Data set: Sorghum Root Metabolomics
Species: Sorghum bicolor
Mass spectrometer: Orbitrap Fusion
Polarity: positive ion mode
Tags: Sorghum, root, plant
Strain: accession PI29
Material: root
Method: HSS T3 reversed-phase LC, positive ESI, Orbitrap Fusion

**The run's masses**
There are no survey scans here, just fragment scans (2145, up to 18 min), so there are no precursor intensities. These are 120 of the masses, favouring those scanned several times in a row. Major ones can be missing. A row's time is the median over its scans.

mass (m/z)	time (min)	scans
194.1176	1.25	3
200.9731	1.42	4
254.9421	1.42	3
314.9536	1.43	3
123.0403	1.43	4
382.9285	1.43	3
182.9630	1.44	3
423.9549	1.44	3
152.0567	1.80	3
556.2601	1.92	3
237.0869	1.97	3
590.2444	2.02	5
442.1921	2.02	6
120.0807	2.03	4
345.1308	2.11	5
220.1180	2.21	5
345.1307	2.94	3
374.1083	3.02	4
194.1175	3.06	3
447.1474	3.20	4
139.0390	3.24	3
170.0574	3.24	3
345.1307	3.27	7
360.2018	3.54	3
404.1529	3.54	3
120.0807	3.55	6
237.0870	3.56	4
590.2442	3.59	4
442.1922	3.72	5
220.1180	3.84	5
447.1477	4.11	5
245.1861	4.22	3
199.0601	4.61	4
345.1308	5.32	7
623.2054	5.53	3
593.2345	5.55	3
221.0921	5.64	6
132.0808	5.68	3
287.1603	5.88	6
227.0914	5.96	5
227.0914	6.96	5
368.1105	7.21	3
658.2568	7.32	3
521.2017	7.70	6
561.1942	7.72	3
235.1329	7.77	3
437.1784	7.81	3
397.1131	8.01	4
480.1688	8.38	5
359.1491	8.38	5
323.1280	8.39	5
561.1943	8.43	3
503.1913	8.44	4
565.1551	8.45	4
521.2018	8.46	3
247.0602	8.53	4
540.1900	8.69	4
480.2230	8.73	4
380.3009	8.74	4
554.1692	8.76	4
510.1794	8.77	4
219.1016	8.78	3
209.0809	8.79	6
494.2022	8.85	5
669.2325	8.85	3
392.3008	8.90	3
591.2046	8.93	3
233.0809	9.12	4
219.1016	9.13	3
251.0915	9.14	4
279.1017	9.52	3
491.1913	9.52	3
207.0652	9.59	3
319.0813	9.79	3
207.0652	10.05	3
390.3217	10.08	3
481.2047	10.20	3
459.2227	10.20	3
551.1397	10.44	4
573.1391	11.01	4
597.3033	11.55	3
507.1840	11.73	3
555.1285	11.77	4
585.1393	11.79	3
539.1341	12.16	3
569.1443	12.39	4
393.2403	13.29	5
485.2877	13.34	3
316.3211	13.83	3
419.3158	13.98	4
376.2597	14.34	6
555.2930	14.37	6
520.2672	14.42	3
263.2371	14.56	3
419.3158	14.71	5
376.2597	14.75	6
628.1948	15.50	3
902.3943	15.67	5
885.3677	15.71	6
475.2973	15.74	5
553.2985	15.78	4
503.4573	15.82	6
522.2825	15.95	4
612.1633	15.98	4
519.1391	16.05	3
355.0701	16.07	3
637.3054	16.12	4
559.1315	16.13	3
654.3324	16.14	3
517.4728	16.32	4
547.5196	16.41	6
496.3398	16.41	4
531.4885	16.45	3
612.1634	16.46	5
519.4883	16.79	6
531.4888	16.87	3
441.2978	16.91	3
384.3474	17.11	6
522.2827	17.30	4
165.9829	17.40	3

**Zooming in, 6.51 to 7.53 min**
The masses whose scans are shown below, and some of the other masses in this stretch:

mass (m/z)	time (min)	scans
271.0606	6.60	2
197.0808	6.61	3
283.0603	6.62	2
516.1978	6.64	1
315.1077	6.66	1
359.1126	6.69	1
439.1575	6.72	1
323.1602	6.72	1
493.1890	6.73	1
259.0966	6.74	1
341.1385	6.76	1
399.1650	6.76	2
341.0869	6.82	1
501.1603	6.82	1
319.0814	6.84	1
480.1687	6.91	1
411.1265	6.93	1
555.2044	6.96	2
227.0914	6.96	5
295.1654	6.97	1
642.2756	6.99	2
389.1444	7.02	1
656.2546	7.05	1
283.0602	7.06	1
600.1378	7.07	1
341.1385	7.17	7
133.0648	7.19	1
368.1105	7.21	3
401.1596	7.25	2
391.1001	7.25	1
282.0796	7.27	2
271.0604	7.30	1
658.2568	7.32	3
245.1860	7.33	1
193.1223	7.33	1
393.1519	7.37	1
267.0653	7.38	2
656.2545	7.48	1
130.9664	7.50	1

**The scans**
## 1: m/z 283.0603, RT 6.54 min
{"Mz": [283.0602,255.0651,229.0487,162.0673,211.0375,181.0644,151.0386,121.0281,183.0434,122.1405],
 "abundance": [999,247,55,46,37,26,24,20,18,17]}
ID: Composition C16H11O5+; not identified further.
Peak assignments:
121.0281 C7H5O2+
151.0386 C8H7O3+
181.0644 C13H9O+
183.0434 C12H7O2+
211.0375 C13H7O3+
229.0487 C13H9O4+
255.0651 C15H11O4+
283.0602 precursor

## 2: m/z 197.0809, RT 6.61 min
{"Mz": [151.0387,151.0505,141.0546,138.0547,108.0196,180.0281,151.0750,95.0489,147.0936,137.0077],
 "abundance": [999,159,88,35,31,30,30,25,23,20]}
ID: Tentatively beta-Hydroxypropiovanillone, COc1cc(C(=O)CCO)ccc1O (C10H12O4, [M+H]+).
Peak assignments:
141.0546 C7H9O3+
151.0387 C8H7O3+
Structure candidates for C10H12O4 [M+H]+, most likely first:
0.67 beta-Hydroxypropiovanillone, COc1cc(C(=O)CCO)ccc1O
0.04 Ethyl vanillate, CCOC(=O)c1ccc(O)c(OC)c1
0.29 other

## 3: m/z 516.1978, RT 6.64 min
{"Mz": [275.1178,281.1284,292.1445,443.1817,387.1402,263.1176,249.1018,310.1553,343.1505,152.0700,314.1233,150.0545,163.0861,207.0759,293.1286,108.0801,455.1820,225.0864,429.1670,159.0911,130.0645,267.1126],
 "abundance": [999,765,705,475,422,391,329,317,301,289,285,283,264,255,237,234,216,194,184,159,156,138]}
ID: Likely formula C25H29N3O9 ([M+H]+, ion C25H30N3O9+).
Peak assignments:
108.0801 C7H10N+
130.0645 C9H8N+
150.0545 C8H8NO2+
152.0700 C8H10NO2+
159.0911 C10H11N2+
163.0861 C9H11N2O+
207.0759 C10H11N2O3+
225.0864 C10H13N2O4+
249.1018 C16H13N2O+
263.1176 C17H15N2O+
267.1126 C16H15N2O2+
275.1178 C18H15N2O+
281.1284 C17H17N2O2+
310.1553 C20H22O3+•
314.1233 C14H20NO7+
387.1402 C19H21N3O6+•
Structure candidates for C25H29N3O9 [M+H]+, most likely first:
0.21 Cc1ncc(COC2OC(CO)C(O)C(O)C2O)c(C2NC(C(=O)O)Cc3c2[nH]c2ccccc32)c1O (in silico)
0.79 other

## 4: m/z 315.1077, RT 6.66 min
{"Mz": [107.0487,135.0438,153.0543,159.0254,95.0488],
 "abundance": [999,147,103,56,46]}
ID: Likely formula C14H18O8 ([M+H]+, ion C14H19O8+).
Peak assignments:
95.0488 C6H7O+
107.0487 C7H7O+
135.0438 C8H7O2+
153.0543 C8H9O3+

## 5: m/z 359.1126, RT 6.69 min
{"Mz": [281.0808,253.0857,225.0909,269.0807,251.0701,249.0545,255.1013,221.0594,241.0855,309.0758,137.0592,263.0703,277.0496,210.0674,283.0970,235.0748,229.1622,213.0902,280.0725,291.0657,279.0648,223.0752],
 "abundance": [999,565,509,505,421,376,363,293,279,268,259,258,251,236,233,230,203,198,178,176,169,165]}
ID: Likely formula C19H18O7 ([M+H]+, ion C19H19O7+).
Peak assignments:
137.0592 C8H9O2+
210.0674 C14H10O2+•
213.0902 C14H13O2+
221.0594 C15H9O2+
223.0752 C15H11O2+
225.0909 C15H13O2+
235.0748 C16H11O2+
241.0855 C15H13O3+
249.0545 C16H9O3+
251.0701 C16H11O3+
253.0857 C16H13O3+
255.1013 C16H15O3+
263.0703 C17H11O3+
269.0807 C16H13O4+
277.0496 C17H9O4+
279.0648 C17H11O4+
280.0725 C17H12O4+•
281.0808 C17H13O4+

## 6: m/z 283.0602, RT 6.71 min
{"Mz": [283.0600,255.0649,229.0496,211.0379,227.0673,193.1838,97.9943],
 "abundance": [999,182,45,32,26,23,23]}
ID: Composition C16H11O5+; not identified further. A better scan would help confirm this.
Peak assignments:
211.0379 C13H7O3+
229.0496 C13H9O4+
255.0649 C15H11O4+
283.0600 precursor

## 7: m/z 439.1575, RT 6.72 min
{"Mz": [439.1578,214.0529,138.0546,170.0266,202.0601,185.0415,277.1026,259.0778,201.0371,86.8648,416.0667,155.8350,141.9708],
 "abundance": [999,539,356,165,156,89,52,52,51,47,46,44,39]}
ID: Likely formula C19H28O10 ([M+Na]+, ion C19H28NaO10+).

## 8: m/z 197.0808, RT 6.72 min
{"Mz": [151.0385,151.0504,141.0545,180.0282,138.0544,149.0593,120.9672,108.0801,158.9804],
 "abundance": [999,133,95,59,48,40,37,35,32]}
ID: Tentatively beta-Hydroxypropiovanillone, COc1cc(C(=O)CCO)ccc1O (C10H12O4, [M+H]+). Class: Organooxygen compounds.
Peak assignments:
141.0545 C7H9O3+
149.0593 C9H9O2+
151.0385 C8H7O3+
Structure candidates for C10H12O4 [M+H]+, most likely first:
0.67 beta-Hydroxypropiovanillone, COc1cc(C(=O)CCO)ccc1O
0.04 Ethyl vanillate, CCOC(=O)c1ccc(O)c(OC)c1
0.29 other

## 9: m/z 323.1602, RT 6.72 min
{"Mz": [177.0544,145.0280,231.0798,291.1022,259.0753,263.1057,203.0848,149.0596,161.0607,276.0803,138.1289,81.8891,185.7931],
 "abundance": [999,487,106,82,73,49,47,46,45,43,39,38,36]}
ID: Likely formula C16H22N2O5 ([M+H]+, ion C16H23N2O5+).
Peak assignments:
145.0280 C9H5O2+
149.0596 C9H9O2+
177.0544 C10H9O3+

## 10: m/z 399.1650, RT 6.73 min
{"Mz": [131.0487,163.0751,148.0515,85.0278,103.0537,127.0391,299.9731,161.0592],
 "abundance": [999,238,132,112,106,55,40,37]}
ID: Tentatively COc1cc(C=CCO)ccc1OC(CO)COC1OC(CO)C(O)C(O)C1O or a related isomer (C19H28O10, [M+H-H2O]+).
Peak assignments:
85.0278 C4H5O2+
103.0537 C8H7+
127.0391 C6H7O3+
131.0487 C9H7O+
148.0515 C9H8O2+•
163.0751 C10H11O2+
Structure candidates for C19H28O10 [M+H-H2O]+, most likely first:
0.14 COc1cc(C=CCO)ccc1OC(CO)COC1OC(CO)C(O)C(O)C1O
0.04 COc1cc(C=CCOC(CO)COC2OC(CO)C(O)C(O)C2O)ccc1O
0.82 other

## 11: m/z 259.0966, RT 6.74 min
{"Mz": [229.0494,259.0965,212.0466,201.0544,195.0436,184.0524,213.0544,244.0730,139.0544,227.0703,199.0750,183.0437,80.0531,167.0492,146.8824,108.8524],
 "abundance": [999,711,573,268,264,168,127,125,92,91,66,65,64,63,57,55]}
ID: Likely formula C15H14O4 ([M+H]+, ion C15H15O4+).
Peak assignments:
139.0544 C11H7+
167.0492 C12H7O+
183.0437 C12H7O2+
195.0436 C13H7O2+
199.0750 C13H11O2+
201.0544 C12H9O3+
212.0466 C13H8O3+•
213.0544 C13H9O3+
227.0703 C14H11O3+
229.0494 C13H9O4+
244.0730 C14H12O4+•
259.0965 precursor

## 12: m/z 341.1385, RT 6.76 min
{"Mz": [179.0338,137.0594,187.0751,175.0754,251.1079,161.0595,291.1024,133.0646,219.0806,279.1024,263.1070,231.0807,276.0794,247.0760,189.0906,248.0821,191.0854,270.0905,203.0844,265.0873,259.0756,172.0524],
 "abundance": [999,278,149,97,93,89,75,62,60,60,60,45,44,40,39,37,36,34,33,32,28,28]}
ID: Likely formula C20H20O5 ([M+H]+, ion C20H21O5+).
Peak assignments:
133.0646 C9H9O+
137.0594 C8H9O2+
161.0595 C10H9O2+
175.0754 C11H11O2+
179.0338 C9H7O4+
187.0751 C12H11O2+
219.0806 C16H11O+

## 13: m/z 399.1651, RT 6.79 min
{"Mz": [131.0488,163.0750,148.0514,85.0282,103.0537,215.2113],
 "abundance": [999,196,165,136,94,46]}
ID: Tentatively COc1cc(C=CCO)ccc1OC(CO)COC1OC(CO)C(O)C(O)C1O or a related isomer (C19H28O10, [M+H-H2O]+).
Peak assignments:
85.0282 C4H5O2+
103.0537 C8H7+
131.0488 C9H7O+
148.0514 C9H8O2+•
163.0750 C10H11O2+
Structure candidates for C19H28O10 [M+H-H2O]+, most likely first:
0.14 COc1cc(C=CCO)ccc1OC(CO)COC1OC(CO)C(O)C(O)C1O
0.04 COc1cc(C=CCOC(CO)COC2OC(CO)C(O)C(O)C2O)ccc1O
0.82 other

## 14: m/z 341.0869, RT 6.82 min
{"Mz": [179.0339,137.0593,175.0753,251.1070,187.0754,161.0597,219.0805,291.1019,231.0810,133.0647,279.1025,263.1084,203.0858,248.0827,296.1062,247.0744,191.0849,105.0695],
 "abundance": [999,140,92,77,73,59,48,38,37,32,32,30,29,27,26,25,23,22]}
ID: Likely formula C15H16O9 ([M+H]+, ion C15H17O9+).
Peak assignments:
137.0593 C8H9O2+
161.0597 C10H9O2+
175.0753 C11H11O2+
179.0339 C9H7O4+
187.0754 C12H11O2+

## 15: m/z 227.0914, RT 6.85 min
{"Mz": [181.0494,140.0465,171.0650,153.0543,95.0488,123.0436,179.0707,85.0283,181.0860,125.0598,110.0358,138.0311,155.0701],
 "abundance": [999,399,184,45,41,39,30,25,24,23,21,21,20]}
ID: Tentatively COc1cc(C(=O)CCO)cc(OC)c1O or a related isomer (C11H14O5, [M+H]+).
Peak assignments:
95.0488 C6H7O+
140.0465 C7H8O3+•
153.0543 C8H9O3+
171.0650 C8H11O4+
181.0494 C9H9O4+
Structure candidates for C11H14O5 [M+H]+, most likely first:
0.38 COc1cc(C(=O)CCO)cc(OC)c1O
0.04 3-hydroxy-1-(3-hydroxy-4,5-dimethoxyphenyl)propan-1-one, COc1cc(C(=O)CCO)cc(O)c1OC
0.58 other

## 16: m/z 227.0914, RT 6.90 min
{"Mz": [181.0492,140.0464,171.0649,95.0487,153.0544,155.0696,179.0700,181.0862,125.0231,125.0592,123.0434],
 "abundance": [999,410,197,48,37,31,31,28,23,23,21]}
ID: Tentatively COc1cc(C(=O)CCO)cc(OC)c1O or a related isomer (C11H14O5, [M+H]+). Class: Organooxygen compounds.
Peak assignments:
95.0487 C6H7O+
140.0464 C7H8O3+•
171.0649 C8H11O4+
181.0492 C9H9O4+
Structure candidates for C11H14O5 [M+H]+, most likely first:
0.38 COc1cc(C(=O)CCO)cc(OC)c1O
0.04 3-hydroxy-1-(3-hydroxy-4,5-dimethoxyphenyl)propan-1-one, COc1cc(C(=O)CCO)cc(O)c1OC
0.58 other

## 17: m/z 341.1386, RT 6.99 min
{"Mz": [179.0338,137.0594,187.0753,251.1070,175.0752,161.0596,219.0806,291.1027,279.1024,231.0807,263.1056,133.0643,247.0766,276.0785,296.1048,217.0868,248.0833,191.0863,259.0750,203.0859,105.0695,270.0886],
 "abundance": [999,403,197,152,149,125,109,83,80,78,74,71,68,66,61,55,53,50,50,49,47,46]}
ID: Likely formula C20H20O5 ([M+H]+, ion C20H21O5+).
Peak assignments:
105.0695 C8H9+
133.0643 C9H9O+
137.0594 C8H9O2+
161.0596 C10H9O2+
175.0752 C11H11O2+
179.0338 C9H7O4+
187.0753 C12H11O2+
203.0859 C16H11+
219.0806 C16H11O+
259.0750 C18H11O2+
263.1056 C18H15O2+

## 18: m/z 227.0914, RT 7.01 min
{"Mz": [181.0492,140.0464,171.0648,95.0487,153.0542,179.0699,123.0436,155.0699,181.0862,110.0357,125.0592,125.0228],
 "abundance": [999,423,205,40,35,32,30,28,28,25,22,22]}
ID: Composition C11H15O5+; not identified further.
Peak assignments:
95.0487 C6H7O+
140.0464 C7H8O3+•
171.0648 C8H11O4+
181.0492 C9H9O4+

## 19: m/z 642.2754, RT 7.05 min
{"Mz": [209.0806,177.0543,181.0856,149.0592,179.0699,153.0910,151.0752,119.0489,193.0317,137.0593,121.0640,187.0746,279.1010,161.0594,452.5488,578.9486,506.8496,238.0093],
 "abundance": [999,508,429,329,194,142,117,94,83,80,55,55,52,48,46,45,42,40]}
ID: Likely formula C30H40O14 ([M+NH4]+, ion C30H44NO14+).
Peak assignments:
119.0489 C8H7O+
121.0640 C8H9O+
137.0593 C8H9O2+
149.0592 C9H9O2+
151.0752 C9H11O2+
153.0910 C9H13O2+
161.0594 C10H9O2+
177.0543 C10H9O3+
179.0699 C10H11O3+
181.0856 C10H13O3+
187.0746 C12H11O2+
209.0806 C11H13O4+
279.1010 C18H15O3+

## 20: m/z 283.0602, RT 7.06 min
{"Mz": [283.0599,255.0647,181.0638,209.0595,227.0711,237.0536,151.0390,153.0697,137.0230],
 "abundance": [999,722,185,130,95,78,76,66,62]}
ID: Composition C16H11O5+; not identified further.
Peak assignments:
137.0230 C7H5O3+
151.0390 C8H7O3+
153.0697 C12H9+
181.0638 C13H9O+
209.0595 C14H9O2+
237.0536 C15H9O3+
255.0647 C15H11O4+
283.0599 precursor

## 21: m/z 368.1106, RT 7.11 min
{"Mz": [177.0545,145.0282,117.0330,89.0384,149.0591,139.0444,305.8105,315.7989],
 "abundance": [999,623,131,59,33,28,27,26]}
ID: Fragments with one fitting formula: 89.0384 C7H5+. Tentative formulas, best first: C18H19NNaO6+, score 0.45; C13H23NO9P+, score 0.24; C15H23KNO7+, score 0.09. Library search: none.

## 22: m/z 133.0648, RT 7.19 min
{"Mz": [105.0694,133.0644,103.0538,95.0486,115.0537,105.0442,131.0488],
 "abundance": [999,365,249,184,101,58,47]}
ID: Composition C9H9O+; not identified further.
Peak assignments:
95.0486 C6H7O+
103.0538 C8H7+
105.0694 C8H9+
115.0537 C9H7+
133.0644 precursor

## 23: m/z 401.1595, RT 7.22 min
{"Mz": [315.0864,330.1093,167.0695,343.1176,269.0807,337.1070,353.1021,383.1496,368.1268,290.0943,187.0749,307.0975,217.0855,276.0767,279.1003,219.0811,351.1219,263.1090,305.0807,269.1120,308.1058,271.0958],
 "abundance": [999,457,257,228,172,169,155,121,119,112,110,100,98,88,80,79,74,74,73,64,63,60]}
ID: Composition C22H25O7+; not identified further.

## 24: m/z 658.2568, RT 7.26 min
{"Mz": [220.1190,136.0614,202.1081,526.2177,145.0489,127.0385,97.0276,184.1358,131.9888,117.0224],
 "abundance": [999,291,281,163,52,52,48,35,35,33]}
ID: Fragments with one fitting formula: 145.0489 C6H9O4+, 136.0614 C5H6N5+, 127.0385 C6H7O3+. Often a marker: 136.0614 (protonated adenine); isomers are possible. No formula scored well. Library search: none.

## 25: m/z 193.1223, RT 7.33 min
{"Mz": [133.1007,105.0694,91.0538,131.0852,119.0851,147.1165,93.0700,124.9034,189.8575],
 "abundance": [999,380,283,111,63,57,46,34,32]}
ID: Composition C12H17O2+; not identified further.
Peak assignments:
91.0538 C7H7+
93.0700 C7H9+
105.0694 C8H9+
119.0851 C9H11+
131.0852 C10H11+
133.1007 C10H13+
147.1165 C11H15+

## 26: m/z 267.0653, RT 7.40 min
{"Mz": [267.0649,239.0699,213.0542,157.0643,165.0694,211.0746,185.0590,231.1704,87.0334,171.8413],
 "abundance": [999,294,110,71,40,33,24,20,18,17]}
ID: Composition C16H11O4+; not identified further.
Peak assignments:
165.0694 C13H9+
185.0590 C12H9O2+
211.0746 C14H11O2+
213.0542 C13H9O3+
239.0699 C15H11O3+
267.0649 precursor

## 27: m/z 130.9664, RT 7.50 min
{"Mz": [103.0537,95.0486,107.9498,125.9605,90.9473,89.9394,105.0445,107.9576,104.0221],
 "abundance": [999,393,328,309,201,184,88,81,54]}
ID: Likely iron adduct ion: FeC2H5NO2+.

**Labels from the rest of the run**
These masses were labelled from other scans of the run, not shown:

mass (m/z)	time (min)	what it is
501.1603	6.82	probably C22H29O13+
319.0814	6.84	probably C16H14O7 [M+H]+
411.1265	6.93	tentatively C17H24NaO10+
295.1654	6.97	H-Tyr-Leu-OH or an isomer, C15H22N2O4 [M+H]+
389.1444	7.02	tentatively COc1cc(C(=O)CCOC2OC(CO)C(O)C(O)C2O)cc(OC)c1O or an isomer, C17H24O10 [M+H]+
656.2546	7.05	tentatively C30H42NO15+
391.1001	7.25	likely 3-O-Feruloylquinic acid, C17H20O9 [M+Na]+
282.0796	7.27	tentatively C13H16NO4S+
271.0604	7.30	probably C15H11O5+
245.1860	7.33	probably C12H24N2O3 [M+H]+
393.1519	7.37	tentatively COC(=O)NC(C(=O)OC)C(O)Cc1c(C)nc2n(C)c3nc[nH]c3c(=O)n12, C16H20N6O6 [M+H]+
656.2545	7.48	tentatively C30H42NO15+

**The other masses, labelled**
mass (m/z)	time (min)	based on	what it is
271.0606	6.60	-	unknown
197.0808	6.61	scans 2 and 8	tentatively beta-Hydroxypropiovanillone, C10H12O4 [M+H]+
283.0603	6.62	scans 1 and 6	C16H11O5+
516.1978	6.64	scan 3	probably C25H29N3O9 [M+H]+
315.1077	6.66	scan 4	probably C14H18O8 [M+H]+
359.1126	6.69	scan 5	probably C19H18O7 [M+H]+
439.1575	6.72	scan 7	probably C19H28O10 [M+Na]+
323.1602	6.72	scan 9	probably C16H22N2O5 [M+H]+
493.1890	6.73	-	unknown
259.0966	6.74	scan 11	probably C15H14O4 [M+H]+
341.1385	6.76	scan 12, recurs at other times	probably C20H20O5 [M+H]+ (perhaps background, or a peak's tail)
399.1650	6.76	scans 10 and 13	tentatively COc1cc(C=CCO)ccc1OC(CO)COC1OC(CO)C(O)C(O)C1O or an isomer, C19H28O10 [M+H-H2O]+
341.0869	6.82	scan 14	probably C15H16O9 [M+H]+
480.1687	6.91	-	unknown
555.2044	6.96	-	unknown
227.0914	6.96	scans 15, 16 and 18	tentatively COc1cc(C(=O)CCO)cc(OC)c1O or an isomer, C11H14O5 [M+H]+
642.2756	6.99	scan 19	probably C30H40O14 [M+NH4]+
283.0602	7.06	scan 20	C16H11O5+
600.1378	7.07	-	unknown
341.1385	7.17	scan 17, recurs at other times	probably C20H20O5 [M+H]+ (perhaps background, or a peak's tail)
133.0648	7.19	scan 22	C9H9O+
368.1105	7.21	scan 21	unknown
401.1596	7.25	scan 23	probably C22H25O7+
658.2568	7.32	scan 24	unknown
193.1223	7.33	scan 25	C12H17O2+
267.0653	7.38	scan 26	C16H11O4+
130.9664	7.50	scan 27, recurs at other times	probably an iron adduct ion (perhaps background, or a peak's tail)